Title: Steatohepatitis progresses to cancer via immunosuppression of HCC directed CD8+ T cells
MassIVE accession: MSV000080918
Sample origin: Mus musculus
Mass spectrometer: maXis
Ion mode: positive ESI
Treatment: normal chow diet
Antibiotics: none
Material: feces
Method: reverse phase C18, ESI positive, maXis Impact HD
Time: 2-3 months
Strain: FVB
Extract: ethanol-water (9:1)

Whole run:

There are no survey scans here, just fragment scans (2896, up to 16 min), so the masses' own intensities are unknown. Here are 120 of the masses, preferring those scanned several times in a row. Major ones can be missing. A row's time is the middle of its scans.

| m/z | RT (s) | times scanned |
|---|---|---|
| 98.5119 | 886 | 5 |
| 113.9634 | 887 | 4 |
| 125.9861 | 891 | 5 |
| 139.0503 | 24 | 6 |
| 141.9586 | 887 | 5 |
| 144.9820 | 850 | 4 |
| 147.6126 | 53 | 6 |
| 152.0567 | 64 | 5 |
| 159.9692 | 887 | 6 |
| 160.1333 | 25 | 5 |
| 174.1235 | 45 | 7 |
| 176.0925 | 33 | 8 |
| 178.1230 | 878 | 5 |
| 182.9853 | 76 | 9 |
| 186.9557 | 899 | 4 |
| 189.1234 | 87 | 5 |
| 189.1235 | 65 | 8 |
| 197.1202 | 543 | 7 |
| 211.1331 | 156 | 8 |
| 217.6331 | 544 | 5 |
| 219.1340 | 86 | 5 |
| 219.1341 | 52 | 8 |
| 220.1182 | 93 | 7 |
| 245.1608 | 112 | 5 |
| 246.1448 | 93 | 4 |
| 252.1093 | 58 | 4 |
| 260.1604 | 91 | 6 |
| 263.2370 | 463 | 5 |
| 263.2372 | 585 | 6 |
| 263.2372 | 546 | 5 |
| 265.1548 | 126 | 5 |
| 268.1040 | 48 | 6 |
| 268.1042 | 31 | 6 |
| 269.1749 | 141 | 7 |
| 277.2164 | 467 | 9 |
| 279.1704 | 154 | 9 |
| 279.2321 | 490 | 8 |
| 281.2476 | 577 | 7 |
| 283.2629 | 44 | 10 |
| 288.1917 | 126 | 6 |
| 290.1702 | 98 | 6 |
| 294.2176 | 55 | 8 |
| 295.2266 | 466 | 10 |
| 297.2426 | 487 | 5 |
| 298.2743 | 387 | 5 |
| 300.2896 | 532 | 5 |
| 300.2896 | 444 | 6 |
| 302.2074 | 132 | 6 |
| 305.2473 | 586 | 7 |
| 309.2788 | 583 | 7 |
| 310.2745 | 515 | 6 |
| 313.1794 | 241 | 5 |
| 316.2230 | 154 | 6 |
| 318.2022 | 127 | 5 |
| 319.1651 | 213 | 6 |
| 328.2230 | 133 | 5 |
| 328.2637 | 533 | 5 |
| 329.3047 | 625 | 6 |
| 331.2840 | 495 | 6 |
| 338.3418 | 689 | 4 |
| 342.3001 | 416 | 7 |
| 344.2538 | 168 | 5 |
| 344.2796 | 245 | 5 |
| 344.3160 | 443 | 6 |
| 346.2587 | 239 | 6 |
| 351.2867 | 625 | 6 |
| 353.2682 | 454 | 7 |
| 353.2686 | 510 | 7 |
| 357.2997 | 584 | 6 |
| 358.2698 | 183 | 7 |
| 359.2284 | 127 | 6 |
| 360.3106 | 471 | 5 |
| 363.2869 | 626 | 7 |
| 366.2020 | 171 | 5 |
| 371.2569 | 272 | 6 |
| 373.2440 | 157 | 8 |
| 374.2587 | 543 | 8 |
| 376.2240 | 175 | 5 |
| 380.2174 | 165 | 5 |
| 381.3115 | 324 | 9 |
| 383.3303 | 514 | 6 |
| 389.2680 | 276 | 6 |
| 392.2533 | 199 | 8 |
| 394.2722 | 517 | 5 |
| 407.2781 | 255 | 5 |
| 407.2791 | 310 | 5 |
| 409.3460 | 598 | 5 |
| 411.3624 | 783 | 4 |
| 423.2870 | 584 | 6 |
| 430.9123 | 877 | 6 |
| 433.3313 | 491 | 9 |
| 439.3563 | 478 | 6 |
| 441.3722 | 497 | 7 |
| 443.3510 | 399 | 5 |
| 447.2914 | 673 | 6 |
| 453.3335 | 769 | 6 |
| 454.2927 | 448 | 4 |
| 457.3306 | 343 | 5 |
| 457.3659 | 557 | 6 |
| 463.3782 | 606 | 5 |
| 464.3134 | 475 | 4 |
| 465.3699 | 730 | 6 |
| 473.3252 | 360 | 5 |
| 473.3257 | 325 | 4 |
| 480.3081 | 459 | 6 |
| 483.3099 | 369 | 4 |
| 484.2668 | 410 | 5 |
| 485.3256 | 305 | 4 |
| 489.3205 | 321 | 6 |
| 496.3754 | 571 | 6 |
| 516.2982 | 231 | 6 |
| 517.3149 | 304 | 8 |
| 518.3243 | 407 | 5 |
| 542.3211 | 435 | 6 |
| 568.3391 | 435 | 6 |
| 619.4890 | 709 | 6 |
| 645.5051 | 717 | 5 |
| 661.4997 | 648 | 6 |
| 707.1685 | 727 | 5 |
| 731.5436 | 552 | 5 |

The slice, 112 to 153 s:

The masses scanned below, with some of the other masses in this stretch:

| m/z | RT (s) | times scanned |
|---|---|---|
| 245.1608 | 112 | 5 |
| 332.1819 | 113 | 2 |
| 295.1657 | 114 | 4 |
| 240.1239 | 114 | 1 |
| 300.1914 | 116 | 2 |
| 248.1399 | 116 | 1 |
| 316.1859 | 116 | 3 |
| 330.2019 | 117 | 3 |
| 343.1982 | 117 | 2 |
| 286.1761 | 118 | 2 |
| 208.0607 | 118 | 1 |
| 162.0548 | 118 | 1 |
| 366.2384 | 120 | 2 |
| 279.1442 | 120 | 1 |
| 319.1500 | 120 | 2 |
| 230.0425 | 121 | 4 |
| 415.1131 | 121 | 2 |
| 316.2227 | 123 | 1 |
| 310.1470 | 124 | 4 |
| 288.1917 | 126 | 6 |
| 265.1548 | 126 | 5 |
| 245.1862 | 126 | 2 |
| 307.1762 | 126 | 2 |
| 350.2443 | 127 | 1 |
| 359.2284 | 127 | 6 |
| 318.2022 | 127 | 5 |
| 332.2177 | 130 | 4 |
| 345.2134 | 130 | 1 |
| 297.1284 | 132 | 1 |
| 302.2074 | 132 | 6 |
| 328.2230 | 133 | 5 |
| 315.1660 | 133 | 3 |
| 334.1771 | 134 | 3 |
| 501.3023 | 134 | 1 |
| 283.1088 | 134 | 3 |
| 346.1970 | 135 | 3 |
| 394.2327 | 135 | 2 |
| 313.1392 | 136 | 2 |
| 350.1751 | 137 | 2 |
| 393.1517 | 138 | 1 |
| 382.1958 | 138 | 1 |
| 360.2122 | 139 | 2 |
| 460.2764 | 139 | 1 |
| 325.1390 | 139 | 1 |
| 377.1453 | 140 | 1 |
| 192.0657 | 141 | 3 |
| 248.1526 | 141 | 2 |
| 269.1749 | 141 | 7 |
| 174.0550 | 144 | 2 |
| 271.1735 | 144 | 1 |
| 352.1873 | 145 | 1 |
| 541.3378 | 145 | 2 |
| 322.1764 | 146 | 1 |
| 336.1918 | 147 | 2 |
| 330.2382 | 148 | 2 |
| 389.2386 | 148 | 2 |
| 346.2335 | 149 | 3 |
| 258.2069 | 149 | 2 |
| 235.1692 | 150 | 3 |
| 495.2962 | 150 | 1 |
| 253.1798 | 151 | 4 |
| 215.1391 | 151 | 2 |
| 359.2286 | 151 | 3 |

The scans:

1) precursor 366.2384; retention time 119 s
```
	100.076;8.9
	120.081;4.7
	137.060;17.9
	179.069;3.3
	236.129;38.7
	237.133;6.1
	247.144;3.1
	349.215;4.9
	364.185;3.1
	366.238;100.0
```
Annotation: Ion C19H32N3O4+, likely [M+H]+ of C19H31N3O4; structure open.
Assigned peaks:
  100.076 C5H10NO+
  120.081 C8H10N+
  137.060 C8H9O2+
  236.129 C13H18NO3+
  247.144 C14H19N2O2+
  366.238 C19H32N3O4+ (precursor)

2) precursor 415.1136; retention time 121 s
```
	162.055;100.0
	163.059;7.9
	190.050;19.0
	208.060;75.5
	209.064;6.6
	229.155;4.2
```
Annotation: Composition C20H19N2O8+; not identified further.
Assigned peaks:
  162.055 C9H8NO2+
  190.050 C10H8NO3+
  208.060 C10H10NO4+

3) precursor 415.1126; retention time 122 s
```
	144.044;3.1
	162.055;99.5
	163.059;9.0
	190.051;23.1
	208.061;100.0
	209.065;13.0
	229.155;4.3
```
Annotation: Composition C20H19N2O8+; not identified further.
Assigned peaks:
  162.055 C9H8NO2+
  190.051 C10H8NO3+
  208.061 C10H10NO4+

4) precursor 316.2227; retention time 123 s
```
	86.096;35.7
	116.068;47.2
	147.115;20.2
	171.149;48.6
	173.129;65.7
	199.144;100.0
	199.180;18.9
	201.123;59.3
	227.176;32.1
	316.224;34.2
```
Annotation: Ion C15H30N3O4+, likely [M+H]+ of C15H29N3O4; structure open.
Assigned peaks:
  86.096 C5H12N+
  171.149 C9H19N2O+
  173.129 C8H17N2O2+
  199.144 C10H19N2O2+
  199.180 C11H23N2O+
  201.123 C9H17N2O3+
  227.176 C12H23N2O2+ (C3H7NO2 lost)
  316.224 C15H30N3O4+ (precursor)

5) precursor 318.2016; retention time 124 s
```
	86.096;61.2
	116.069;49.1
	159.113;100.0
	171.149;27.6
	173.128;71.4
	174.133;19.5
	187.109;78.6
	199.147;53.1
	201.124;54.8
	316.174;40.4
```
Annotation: Ion C14H28N3O5+, likely [M+H]+ of C14H27N3O5; structure open.
Ranked candidates for C14H27N3O5 [M+H]+:
  Ser-Val-Ile, CCC(C)C(NC(=O)C(NC(=O)C(N)CO)C(C)C)C(=O)O, p=0.12
  Ser-Val-Leu, CC(C)CC(NC(=O)C(NC(=O)C(N)CO)C(C)C)C(=O)O, p=0.06
  other, p=0.82
Assigned peaks:
  86.096 C5H12N+
  159.113 C7H15N2O2+
  171.149 C9H19N2O+
  173.128 C8H17N2O2+
  187.109 C8H15N2O3+
  201.124 C9H17N2O3+

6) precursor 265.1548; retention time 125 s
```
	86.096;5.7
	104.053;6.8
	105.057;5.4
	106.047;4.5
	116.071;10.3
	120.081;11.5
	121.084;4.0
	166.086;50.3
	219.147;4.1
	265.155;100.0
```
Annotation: Ion C14H21N2O3+, likely [M+H]+ of C14H20N2O3; structure open.
Assigned peaks:
  86.096 C5H12N+
  105.057 C7H7N+•
  116.071 C5H10NO2+
  120.081 C8H10N+
  166.086 C9H12NO2+ (C5H9NO lost)
  265.155 C14H21N2O3+ (precursor)

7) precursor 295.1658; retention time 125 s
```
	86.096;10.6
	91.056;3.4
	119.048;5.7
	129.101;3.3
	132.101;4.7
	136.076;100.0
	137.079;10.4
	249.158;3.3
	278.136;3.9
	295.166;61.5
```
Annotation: Neutral formula C15H22N2O4 ([M+H]+); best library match H-Tyr-Leu-OH, SMILES CC(C)CC(NC(=O)C(N)Cc1ccc(O)cc1)C(=O)O. The isomer H-Tyr-Ile-OH (CCC(C)C(NC(=O)C(N)Cc1ccc(O)cc1)C(=O)O) fits about as well.
Assigned peaks:
  86.096 C5H12N+
  136.076 C8H10NO+
  295.166 C15H23N2O4+ (precursor)

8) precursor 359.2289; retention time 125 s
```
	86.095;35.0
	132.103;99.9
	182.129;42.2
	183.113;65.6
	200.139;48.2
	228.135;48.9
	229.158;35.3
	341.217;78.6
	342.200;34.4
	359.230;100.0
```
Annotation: Ion C16H31N4O5+, likely [M+H]+ of C16H30N4O5; structure open.
Assigned peaks:
  132.103 C6H14NO2+
  182.129 C9H16N3O+
  183.113 C9H15N2O2+
  200.139 C9H18N3O2+
  229.158 C14H19N3+•
  341.217 C16H29N4O4+ (H2O lost)
  342.200 C16H28N3O5+ (NH3 lost)
  359.230 C16H31N4O5+ (precursor)

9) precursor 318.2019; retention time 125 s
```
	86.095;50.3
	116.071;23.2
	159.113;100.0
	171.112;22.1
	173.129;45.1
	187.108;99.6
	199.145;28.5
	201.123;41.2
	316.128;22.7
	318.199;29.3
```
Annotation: Ion C14H28N3O5+, likely [M+H]+ of C14H27N3O5; structure open.
Ranked candidates for C14H27N3O5 [M+H]+:
  Ser-Val-Ile, CCC(C)C(NC(=O)C(NC(=O)C(N)CO)C(C)C)C(=O)O, p=0.12
  Ser-Val-Leu, CC(C)CC(NC(=O)C(NC(=O)C(N)CO)C(C)C)C(=O)O, p=0.06
  other, p=0.82
Assigned peaks:
  116.071 C5H10NO2+
  159.113 C7H15N2O2+
  171.112 C8H15N2O2+
  173.129 C8H17N2O2+
  187.108 C8H15N2O3+
  199.145 C10H19N2O2+
  201.123 C9H17N2O3+
  318.199 C14H28N3O5+ (precursor)

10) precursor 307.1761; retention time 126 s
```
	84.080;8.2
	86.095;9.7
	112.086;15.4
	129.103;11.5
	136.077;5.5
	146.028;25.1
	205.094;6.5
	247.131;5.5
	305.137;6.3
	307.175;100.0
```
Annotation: By mass alone: 129.103 C6H13N2O+, 112.086 C5H10N3+. Formula: undetermined. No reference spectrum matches.

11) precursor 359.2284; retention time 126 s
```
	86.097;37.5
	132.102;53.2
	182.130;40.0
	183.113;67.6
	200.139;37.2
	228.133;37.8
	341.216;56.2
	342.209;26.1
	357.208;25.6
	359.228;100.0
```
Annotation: Ion C16H31N4O5+, likely [M+H]+ of C16H30N4O5; structure open.
Assigned peaks:
  86.097 C5H12N+
  132.102 C6H14NO2+
  183.113 C9H15N2O2+
  200.139 C9H18N3O2+
  359.228 C16H31N4O5+ (precursor)

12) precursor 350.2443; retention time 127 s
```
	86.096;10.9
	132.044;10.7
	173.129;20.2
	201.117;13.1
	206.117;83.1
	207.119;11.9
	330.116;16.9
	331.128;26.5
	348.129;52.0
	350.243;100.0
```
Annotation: By mass alone: 86.096 C5H12N+. Formula: undetermined. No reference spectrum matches.

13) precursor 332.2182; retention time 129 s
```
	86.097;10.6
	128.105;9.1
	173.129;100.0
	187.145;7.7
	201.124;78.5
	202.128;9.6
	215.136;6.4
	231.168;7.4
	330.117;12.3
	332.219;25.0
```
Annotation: Ion C15H30N3O5+, likely [M+H]+ of C15H29N3O5; structure open. Class: Carboxylic acids and derivatives.
Ranked candidates for C15H29N3O5 [M+H]+:
  Ser-Leu-Leu, CC(C)CC(NC(=O)C(CC(C)C)NC(=O)C(N)CO)C(=O)O, p=0.23
  Ser-Leu-Ile, CCC(C)C(NC(=O)C(CC(C)C)NC(=O)C(N)CO)C(=O)O, p=0.09
  Ser-Ile-Leu, CCC(C)C(NC(=O)C(N)CO)C(=O)NC(CC(C)C)C(=O)O, p=0.07
  Ser-Ile-Ile, CCC(C)C(NC(=O)C(NC(=O)C(N)CO)C(C)CC)C(=O)O, p=0.05
  other, p=0.56
Assigned peaks:
  86.097 C5H12N+
  173.129 C8H17N2O2+
  187.145 C9H19N2O2+
  201.124 C9H17N2O3+
  332.219 C15H30N3O5+ (precursor)

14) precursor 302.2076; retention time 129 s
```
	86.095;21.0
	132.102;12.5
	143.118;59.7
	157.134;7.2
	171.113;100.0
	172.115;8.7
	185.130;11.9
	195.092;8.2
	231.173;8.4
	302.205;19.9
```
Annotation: Ion C14H28N3O4+, likely [M+H]+ of C14H27N3O4; structure open.
Ranked candidates for C14H27N3O4 [M+H]+:
  Val-Ala-Ile, CCC(C)C(NC(=O)C(C)NC(=O)C(N)C(C)C)C(=O)O, p=0.12
  Val-Ala-Leu, CC(C)CC(NC(=O)C(C)NC(=O)C(N)C(C)C)C(=O)O, p=0.09
  other, p=0.79
Assigned peaks:
  132.102 C6H14NO2+
  143.118 C7H15N2O+
  157.134 C8H17N2O+
  171.113 C8H15N2O2+
  302.205 C14H28N3O4+ (precursor)

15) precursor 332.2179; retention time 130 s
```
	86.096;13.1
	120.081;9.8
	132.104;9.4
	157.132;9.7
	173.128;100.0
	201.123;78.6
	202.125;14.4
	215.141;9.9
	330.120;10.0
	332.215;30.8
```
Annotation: Ion C15H30N3O5+, likely [M+H]+ of C15H29N3O5; structure open. Class: Carboxylic acids and derivatives.
Ranked candidates for C15H29N3O5 [M+H]+:
  Ser-Leu-Leu, CC(C)CC(NC(=O)C(CC(C)C)NC(=O)C(N)CO)C(=O)O, p=0.23
  Ser-Leu-Ile, CCC(C)C(NC(=O)C(CC(C)C)NC(=O)C(N)CO)C(=O)O, p=0.09
  Ser-Ile-Leu, CCC(C)C(NC(=O)C(N)CO)C(=O)NC(CC(C)C)C(=O)O, p=0.07
  Ser-Ile-Ile, CCC(C)C(NC(=O)C(NC(=O)C(N)CO)C(C)CC)C(=O)O, p=0.05
  other, p=0.56
Assigned peaks:
  86.096 C5H12N+
  120.081 C8H10N+
  173.128 C8H17N2O2+
  201.123 C9H17N2O3+
  332.215 C15H30N3O5+ (precursor)

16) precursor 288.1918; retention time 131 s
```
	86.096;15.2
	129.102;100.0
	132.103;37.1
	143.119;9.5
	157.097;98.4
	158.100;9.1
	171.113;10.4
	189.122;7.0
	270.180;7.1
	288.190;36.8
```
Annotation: Ion C13H26N3O4+, likely [M+H]+ of C13H25N3O4; structure open.
Ranked candidates for C13H25N3O4 [M+H]+:
  Gly-Val-Leu, CC(C)CC(NC(=O)C(NC(=O)CN)C(C)C)C(=O)O, p=0.16
  Gly-Leu-Val, CC(C)CC(NC(=O)CN)C(=O)NC(C(=O)O)C(C)C, p=0.11
  Gly-Val-Ile, CCC(C)C(NC(=O)C(NC(=O)CN)C(C)C)C(=O)O, p=0.09
  Gly-Ile-Val, CCC(C)C(NC(=O)CN)C(=O)NC(C(=O)O)C(C)C, p=0.07
  other, p=0.57
Assigned peaks:
  86.096 C5H12N+
  129.102 C6H13N2O+
  132.103 C6H14NO2+
  143.119 C7H15N2O+
  157.097 C7H13N2O2+
  171.113 C8H15N2O2+
  270.180 C13H24N3O3+ (H2O lost)
  288.190 C13H26N3O4+ (precursor)

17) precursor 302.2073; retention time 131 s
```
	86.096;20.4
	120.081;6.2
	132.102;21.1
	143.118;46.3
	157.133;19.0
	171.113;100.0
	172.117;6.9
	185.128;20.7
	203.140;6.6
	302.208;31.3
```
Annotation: Ion C14H28N3O4+, likely [M+H]+ of C14H27N3O4; structure open.
Ranked candidates for C14H27N3O4 [M+H]+:
  Ala-Leu-Val, CC(C)CC(NC(=O)C(C)N)C(=O)NC(C(=O)O)C(C)C, p=0.17
  Ala-Ile-Val, CCC(C)C(NC(=O)C(C)N)C(=O)NC(C(=O)O)C(C)C, p=0.09
  Ala-Val-Leu, CC(C)CC(NC(=O)C(NC(=O)C(C)N)C(C)C)C(=O)O, p=0.03
  other, p=0.71
Assigned peaks:
  86.096 C5H12N+
  120.081 C8H10N+
  132.102 C6H14NO2+
  143.118 C7H15N2O+
  157.133 C8H17N2O+
  171.113 C8H15N2O2+
  185.128 C9H17N2O2+
  203.140 C9H19N2O3+ (C5H9NO lost)
  302.208 C14H28N3O4+ (precursor)

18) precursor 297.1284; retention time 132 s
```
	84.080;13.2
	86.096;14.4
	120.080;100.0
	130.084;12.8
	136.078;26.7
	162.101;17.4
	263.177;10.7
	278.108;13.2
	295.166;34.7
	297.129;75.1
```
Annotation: By mass alone: 86.096 C5H12N+, 84.080 C5H10N+. Formula: undetermined. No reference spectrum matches.

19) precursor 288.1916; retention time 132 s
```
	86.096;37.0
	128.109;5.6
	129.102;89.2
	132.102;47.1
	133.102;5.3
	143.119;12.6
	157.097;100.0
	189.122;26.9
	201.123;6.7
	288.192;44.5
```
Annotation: Ion C13H26N3O4+, likely [M+H]+ of C13H25N3O4; structure open.
Ranked candidates for C13H25N3O4 [M+H]+:
  Gly-Val-Leu, CC(C)CC(NC(=O)C(NC(=O)CN)C(C)C)C(=O)O, p=0.16
  Gly-Leu-Val, CC(C)CC(NC(=O)CN)C(=O)NC(C(=O)O)C(C)C, p=0.11
  Gly-Val-Ile, CCC(C)C(NC(=O)C(NC(=O)CN)C(C)C)C(=O)O, p=0.09
  Gly-Ile-Val, CCC(C)C(NC(=O)CN)C(=O)NC(C(=O)O)C(C)C, p=0.07
  other, p=0.57
Assigned peaks:
  86.096 C5H12N+
  129.102 C6H13N2O+
  132.102 C6H14NO2+
  157.097 C7H13N2O2+
  189.122 C8H17N2O3+ (C5H9NO lost)
  201.123 C9H17N2O3+ (C4H9NO lost)
  288.192 C13H26N3O4+ (precursor)

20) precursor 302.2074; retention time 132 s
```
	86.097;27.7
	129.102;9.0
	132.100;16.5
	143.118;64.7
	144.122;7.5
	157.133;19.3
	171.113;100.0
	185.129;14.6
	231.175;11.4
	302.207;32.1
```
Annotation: Ion C14H28N3O4+, likely [M+H]+ of C14H27N3O4; structure open.
Ranked candidates for C14H27N3O4 [M+H]+:
  Val-Ala-Ile, CCC(C)C(NC(=O)C(C)NC(=O)C(N)C(C)C)C(=O)O, p=0.12
  Val-Ala-Leu, CC(C)CC(NC(=O)C(C)NC(=O)C(N)C(C)C)C(=O)O, p=0.09
  other, p=0.79
Assigned peaks:
  86.097 C5H12N+
  129.102 C6H13N2O+
  143.118 C7H15N2O+
  157.133 C8H17N2O+
  171.113 C8H15N2O2+
  185.129 C9H17N2O2+
  302.207 C14H28N3O4+ (precursor)

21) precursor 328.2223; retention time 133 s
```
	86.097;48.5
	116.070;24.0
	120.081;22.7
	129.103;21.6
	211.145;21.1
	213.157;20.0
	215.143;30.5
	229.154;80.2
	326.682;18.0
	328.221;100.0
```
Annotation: Composition C16H30N3O4+; not identified further.
Ranked candidates for C16H29N3O4 [M+H]+:
  Val-Ile-Pro, CCC(C)C(NC(=O)C(N)C(C)C)C(=O)N1CCCC1C(=O)O, p=0.08
  Val-Leu-Pro, CC(C)CC(NC(=O)C(N)C(C)C)C(=O)N1CCCC1C(=O)O, p=0.08
  Leu-Val-Pro, CC(C)CC(N)C(=O)NC(C(=O)N1CCCC1C(=O)O)C(C)C, p=0.06
  Ile-Val-Pro, CCC(C)C(N)C(=O)NC(C(=O)N1CCCC1C(=O)O)C(C)C, p=0.05
  other, p=0.73
Assigned peaks:
  86.097 C5H12N+
  116.070 C5H10NO2+
  120.081 C8H10N+
  129.103 C6H13N2O+
  211.145 C11H19N2O2+
  215.143 C15H19O+
  229.154 C11H21N2O3+ (C5H9NO lost)
  328.221 C16H30N3O4+ (precursor)

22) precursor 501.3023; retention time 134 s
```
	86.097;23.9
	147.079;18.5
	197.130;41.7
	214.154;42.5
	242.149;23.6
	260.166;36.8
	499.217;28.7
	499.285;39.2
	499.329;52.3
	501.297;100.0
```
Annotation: By mass alone: 86.097 C5H12N+. Often a marker: 86.097 (leucine or isoleucine immonium); isomers are possible. Formula: undetermined. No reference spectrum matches.

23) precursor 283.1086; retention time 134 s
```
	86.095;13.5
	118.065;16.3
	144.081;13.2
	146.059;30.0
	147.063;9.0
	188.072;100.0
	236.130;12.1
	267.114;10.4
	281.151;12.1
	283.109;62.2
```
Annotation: Ion C16H15N2O3+, likely [M+H]+ of C16H14N2O3; structure open.
Assigned peaks:
  118.065 C8H8N+
  144.081 C10H10N+
  188.072 C11H10NO2+ (C5H5NO lost)
  283.109 C16H15N2O3+ (precursor)

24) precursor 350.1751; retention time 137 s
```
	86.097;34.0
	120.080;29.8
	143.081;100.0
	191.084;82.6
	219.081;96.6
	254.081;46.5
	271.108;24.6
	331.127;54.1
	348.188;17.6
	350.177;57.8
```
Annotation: By mass alone: 143.081 C6H11N2O2+, 120.080 C8H10N+, 86.097 C5H12N+. Often a marker: 120.080 (phenylalanine immonium), 86.097 (leucine or isoleucine immonium); isomers are possible. Formula: undetermined. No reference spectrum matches.

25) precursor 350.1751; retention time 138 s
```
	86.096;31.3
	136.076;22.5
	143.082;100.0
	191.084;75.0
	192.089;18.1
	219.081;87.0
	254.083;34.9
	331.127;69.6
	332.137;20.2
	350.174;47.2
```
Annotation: Ion C14H28N3O5S+, likely [M+H]+ of C14H27N3O5S; structure open.
Assigned peaks:
  86.096 C5H12N+
  136.076 C8H10NO+
  143.082 C6H11N2O2+
  191.084 C7H15N2O2S+
  219.081 C8H15N2O3S+
  254.083 C12H16NO3S+
  350.174 C14H28N3O5S+ (precursor)

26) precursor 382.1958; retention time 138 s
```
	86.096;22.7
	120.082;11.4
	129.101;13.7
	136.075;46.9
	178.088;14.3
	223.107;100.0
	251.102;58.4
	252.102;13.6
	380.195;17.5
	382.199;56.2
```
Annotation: By mass alone: 86.096 C5H12N+. Often a marker: 86.096 (leucine or isoleucine immonium); isomers are possible. Formula: undetermined. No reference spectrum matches.

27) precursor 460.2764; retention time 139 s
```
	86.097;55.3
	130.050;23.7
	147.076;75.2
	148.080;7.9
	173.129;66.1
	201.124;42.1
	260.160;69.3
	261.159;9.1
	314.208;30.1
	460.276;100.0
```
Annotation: Ion C20H38N5O7+, likely [M+H]+ of C20H37N5O7; structure open.
Assigned peaks:
  86.097 C5H12N+
  130.050 C5H8NO3+
  147.076 C5H11N2O3+
  173.129 C8H17N2O2+
  201.124 C9H17N2O3+
  260.160 C11H22N3O4+
  314.208 C15H28N3O4+
  460.276 C20H38N5O7+ (precursor)

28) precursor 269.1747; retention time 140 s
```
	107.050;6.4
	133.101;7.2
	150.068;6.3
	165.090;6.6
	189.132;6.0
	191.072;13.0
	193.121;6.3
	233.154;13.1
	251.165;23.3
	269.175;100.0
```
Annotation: Ion C15H25O4+, likely [M+H]+ of C15H24O4; structure open.
Assigned peaks:
  107.050 C7H7O+
  133.101 C10H13+
  150.068 C9H10O2+•
  165.090 C10H13O2+
  233.154 C15H21O2+ (2 H2O lost)
  251.165 C15H23O3+ (H2O lost)
  269.175 C15H25O4+ (precursor)

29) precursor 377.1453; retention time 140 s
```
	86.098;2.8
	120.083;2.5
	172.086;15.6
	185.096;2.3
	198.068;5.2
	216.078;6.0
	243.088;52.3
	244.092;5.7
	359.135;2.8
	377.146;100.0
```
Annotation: C17H20N4O6, seen as [M+H]+; assigned to Riboflavin, Cc1cc2nc3c(=O)[nH]c(=O)nc-3n(CC(O)C(O)C(O)CO)c2cc1C. Class: Pteridines and derivatives.
Ranked candidates for C17H20N4O6 [M+H]+:
  Riboflavin, Cc1cc2nc3c(=O)[nH]c(=O)nc-3n(CC(O)C(O)C(O)CO)c2cc1C, p=0.91
  other, p=0.09
Assigned peaks:
  172.086 C10H10N3+
  185.096 C13H13O+
  216.078 C11H10N3O2+
  243.088 C12H11N4O2+ (piece *n1c2nc(=O)[nH]c(=O)c-2nc2cc(C)c(C)cc21)
  359.135 C17H19N4O5+ (H2O lost)
  377.146 C17H21N4O6+ (precursor)

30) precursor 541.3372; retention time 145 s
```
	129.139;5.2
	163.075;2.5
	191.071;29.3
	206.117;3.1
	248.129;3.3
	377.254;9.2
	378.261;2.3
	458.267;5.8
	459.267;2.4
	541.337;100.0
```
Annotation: Ion C30H45N4O5+, likely [M+H]+ of C30H44N4O5; structure open.
Assigned peaks:
  129.139 C7H17N2+
  163.075 C10H11O2+
  191.071 C11H11O3+
  206.117 C12H16NO2+
  248.129 C14H18NO3+
  377.254 C20H33N4O3+
  459.267 C29H35N2O3+
  541.337 C30H45N4O5+ (precursor)

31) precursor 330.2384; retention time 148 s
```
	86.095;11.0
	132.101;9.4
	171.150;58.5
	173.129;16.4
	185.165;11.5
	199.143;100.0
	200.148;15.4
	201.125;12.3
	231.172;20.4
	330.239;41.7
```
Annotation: Ion C16H32N3O4+, likely [M+H]+ of C16H31N3O4; structure open.
Ranked candidates for C16H31N3O4 [M+H]+:
  Val-Val-Ile, CCC(C)C(NC(=O)C(NC(=O)C(N)C(C)C)C(C)C)C(=O)O, p=0.16
  Val-Val-Leu, CC(C)CC(NC(=O)C(NC(=O)C(N)C(C)C)C(C)C)C(=O)O, p=0.12
  other, p=0.72
Assigned peaks:
  171.150 C9H19N2O+
  173.129 C8H17N2O2+
  185.165 C10H21N2O+
  199.143 C10H19N2O2+
  231.172 C14H21N3+•
  330.239 C16H32N3O4+ (precursor)

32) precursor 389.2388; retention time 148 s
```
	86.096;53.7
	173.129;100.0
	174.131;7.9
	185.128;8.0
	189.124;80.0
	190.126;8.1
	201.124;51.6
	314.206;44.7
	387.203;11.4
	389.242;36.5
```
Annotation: Ion C17H33N4O6+, likely [M+H]+ of C17H32N4O6; structure open. Class: Polypeptides.
Ranked candidates for C17H32N4O6 [M+H]+:
  CC(C)CC(NC(=O)C(N)CO)C(=O)NC(CC(C)C)C(=O)NCC(=O)O (in silico), p=0.12
  CCC(C)C(NC(=O)C(N)CO)C(=O)NC(CC(C)C)C(=O)NCC(=O)O (in silico), p=0.03
  other, p=0.85
Assigned peaks:
  86.096 C5H12N+
  173.129 C8H17N2O2+
  185.128 C9H17N2O2+
  189.124 C8H17N2O3+
  201.124 C9H17N2O3+
  314.206 C15H28N3O4+ (C2H5NO2 lost)
  389.242 C17H33N4O6+ (precursor)

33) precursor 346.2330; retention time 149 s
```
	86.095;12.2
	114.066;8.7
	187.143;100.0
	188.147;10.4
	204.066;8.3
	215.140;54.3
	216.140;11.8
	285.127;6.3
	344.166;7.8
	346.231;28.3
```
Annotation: Ion C16H32N3O5+, likely [M+H]+ of C16H31N3O5; structure open.
Assigned peaks:
  114.066 C4H8N3O+
  187.143 C9H19N2O2+
  215.140 C10H19N2O3+
  346.231 C16H32N3O5+ (precursor)

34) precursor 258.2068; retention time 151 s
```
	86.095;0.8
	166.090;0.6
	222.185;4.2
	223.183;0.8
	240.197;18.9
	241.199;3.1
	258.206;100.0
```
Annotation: Ion C14H28NO3+, likely [M+H]+ of C14H27NO3; structure open.
Ranked candidates for C14H27NO3 [M+H]+:
  CC1NC(CCCCCCCC(=O)O)CCC1O, p=0.21
  other, p=0.79
Assigned peaks:
  222.185 C14H24NO+ (2 H2O lost)
  240.197 C14H26NO2+ (H2O lost)
  258.206 C14H28NO3+ (precursor)

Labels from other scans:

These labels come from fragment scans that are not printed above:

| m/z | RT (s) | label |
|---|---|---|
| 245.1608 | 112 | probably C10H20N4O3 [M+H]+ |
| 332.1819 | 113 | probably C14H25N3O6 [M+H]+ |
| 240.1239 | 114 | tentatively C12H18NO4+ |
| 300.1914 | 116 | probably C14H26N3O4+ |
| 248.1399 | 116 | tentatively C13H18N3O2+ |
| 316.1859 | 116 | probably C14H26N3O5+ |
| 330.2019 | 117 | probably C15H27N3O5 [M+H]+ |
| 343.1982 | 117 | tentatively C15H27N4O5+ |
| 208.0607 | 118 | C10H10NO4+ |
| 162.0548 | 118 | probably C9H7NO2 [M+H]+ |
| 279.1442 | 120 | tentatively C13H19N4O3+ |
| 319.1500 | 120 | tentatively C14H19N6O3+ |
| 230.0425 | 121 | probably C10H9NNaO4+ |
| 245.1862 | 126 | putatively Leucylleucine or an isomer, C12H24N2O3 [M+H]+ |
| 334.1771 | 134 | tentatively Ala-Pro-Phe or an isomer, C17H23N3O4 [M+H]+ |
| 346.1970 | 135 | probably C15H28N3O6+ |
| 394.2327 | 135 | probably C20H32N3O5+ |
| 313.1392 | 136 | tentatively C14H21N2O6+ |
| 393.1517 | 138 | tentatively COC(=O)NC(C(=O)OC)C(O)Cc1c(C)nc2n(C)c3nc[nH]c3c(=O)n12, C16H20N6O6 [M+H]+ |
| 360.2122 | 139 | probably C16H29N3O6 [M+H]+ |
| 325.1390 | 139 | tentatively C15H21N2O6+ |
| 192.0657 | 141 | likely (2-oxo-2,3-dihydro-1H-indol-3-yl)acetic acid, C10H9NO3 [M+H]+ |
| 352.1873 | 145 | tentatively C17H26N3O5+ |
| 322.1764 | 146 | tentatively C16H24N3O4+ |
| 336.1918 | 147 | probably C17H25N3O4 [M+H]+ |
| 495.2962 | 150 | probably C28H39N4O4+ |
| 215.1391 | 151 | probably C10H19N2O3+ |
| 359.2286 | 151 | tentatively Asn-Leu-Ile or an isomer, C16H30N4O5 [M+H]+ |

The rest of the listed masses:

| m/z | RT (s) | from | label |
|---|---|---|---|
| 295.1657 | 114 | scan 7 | putatively H-Tyr-Leu-OH or an isomer, C15H22N2O4 [M+H]+ |
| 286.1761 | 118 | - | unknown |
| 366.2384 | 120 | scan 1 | probably C19H31N3O4 [M+H]+ |
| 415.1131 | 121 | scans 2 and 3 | C20H19N2O8+ |
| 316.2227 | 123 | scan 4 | probably C15H29N3O4 [M+H]+ |
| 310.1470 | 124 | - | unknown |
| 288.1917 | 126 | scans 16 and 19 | probably C13H25N3O4 [M+H]+ |
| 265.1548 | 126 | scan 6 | probably C14H20N2O3 [M+H]+ |
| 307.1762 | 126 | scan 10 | unknown |
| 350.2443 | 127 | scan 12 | unknown |
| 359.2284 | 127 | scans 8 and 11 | probably C16H30N4O5 [M+H]+ |
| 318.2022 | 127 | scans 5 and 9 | probably C14H27N3O5 [M+H]+ |
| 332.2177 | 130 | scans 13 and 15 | probably C15H29N3O5 [M+H]+ |
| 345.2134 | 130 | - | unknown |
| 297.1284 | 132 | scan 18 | unknown |
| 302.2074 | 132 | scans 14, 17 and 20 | probably C14H27N3O4 [M+H]+ |
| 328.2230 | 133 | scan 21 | C16H30N3O4+ |
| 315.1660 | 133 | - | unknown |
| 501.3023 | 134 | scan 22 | unknown |
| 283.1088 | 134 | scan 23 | probably C16H14N2O3 [M+H]+ |
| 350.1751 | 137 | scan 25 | probably C14H27N3O5S [M+H]+ |
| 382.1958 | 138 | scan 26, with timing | probably [M+Na]+ of the molecule that gives 360.2122 (C16H29N3O6) |
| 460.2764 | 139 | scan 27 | probably C20H37N5O7 [M+H]+ |
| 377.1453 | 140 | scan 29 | Riboflavin, C17H20N4O6 [M+H]+ |
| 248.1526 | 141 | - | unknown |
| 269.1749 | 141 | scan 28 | probably C15H24O4 [M+H]+ |
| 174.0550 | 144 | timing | probably [M+H-H2O]+ of the molecule that gives 192.0657 (likely (2-oxo-2,3-dihydro-1H-indol-3-yl)acetic acid) |
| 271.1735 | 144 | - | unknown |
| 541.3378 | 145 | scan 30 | probably C30H44N4O5 [M+H]+ |
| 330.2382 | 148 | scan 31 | probably C16H31N3O4 [M+H]+ |
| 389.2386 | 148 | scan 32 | probably C17H32N4O6 [M+H]+ |
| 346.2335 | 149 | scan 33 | probably C16H31N3O5 [M+H]+ |
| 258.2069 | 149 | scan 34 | probably C14H27NO3 [M+H]+ |
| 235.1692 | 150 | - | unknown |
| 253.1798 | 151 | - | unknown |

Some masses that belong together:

- At 139 s, 2 masses probably come from one molecule, C16H29N3O6: 360.2122 [M+H]+ and 382.1958 [M+Na]+.
- At 141 s, 2 masses probably come from one molecule, likely (2-oxo-2,3-dihydro-1H-indol-3-yl)acetic acid (C10H9NO3): 192.0657 [M+H]+ and 174.0550 [M+H-H2O]+.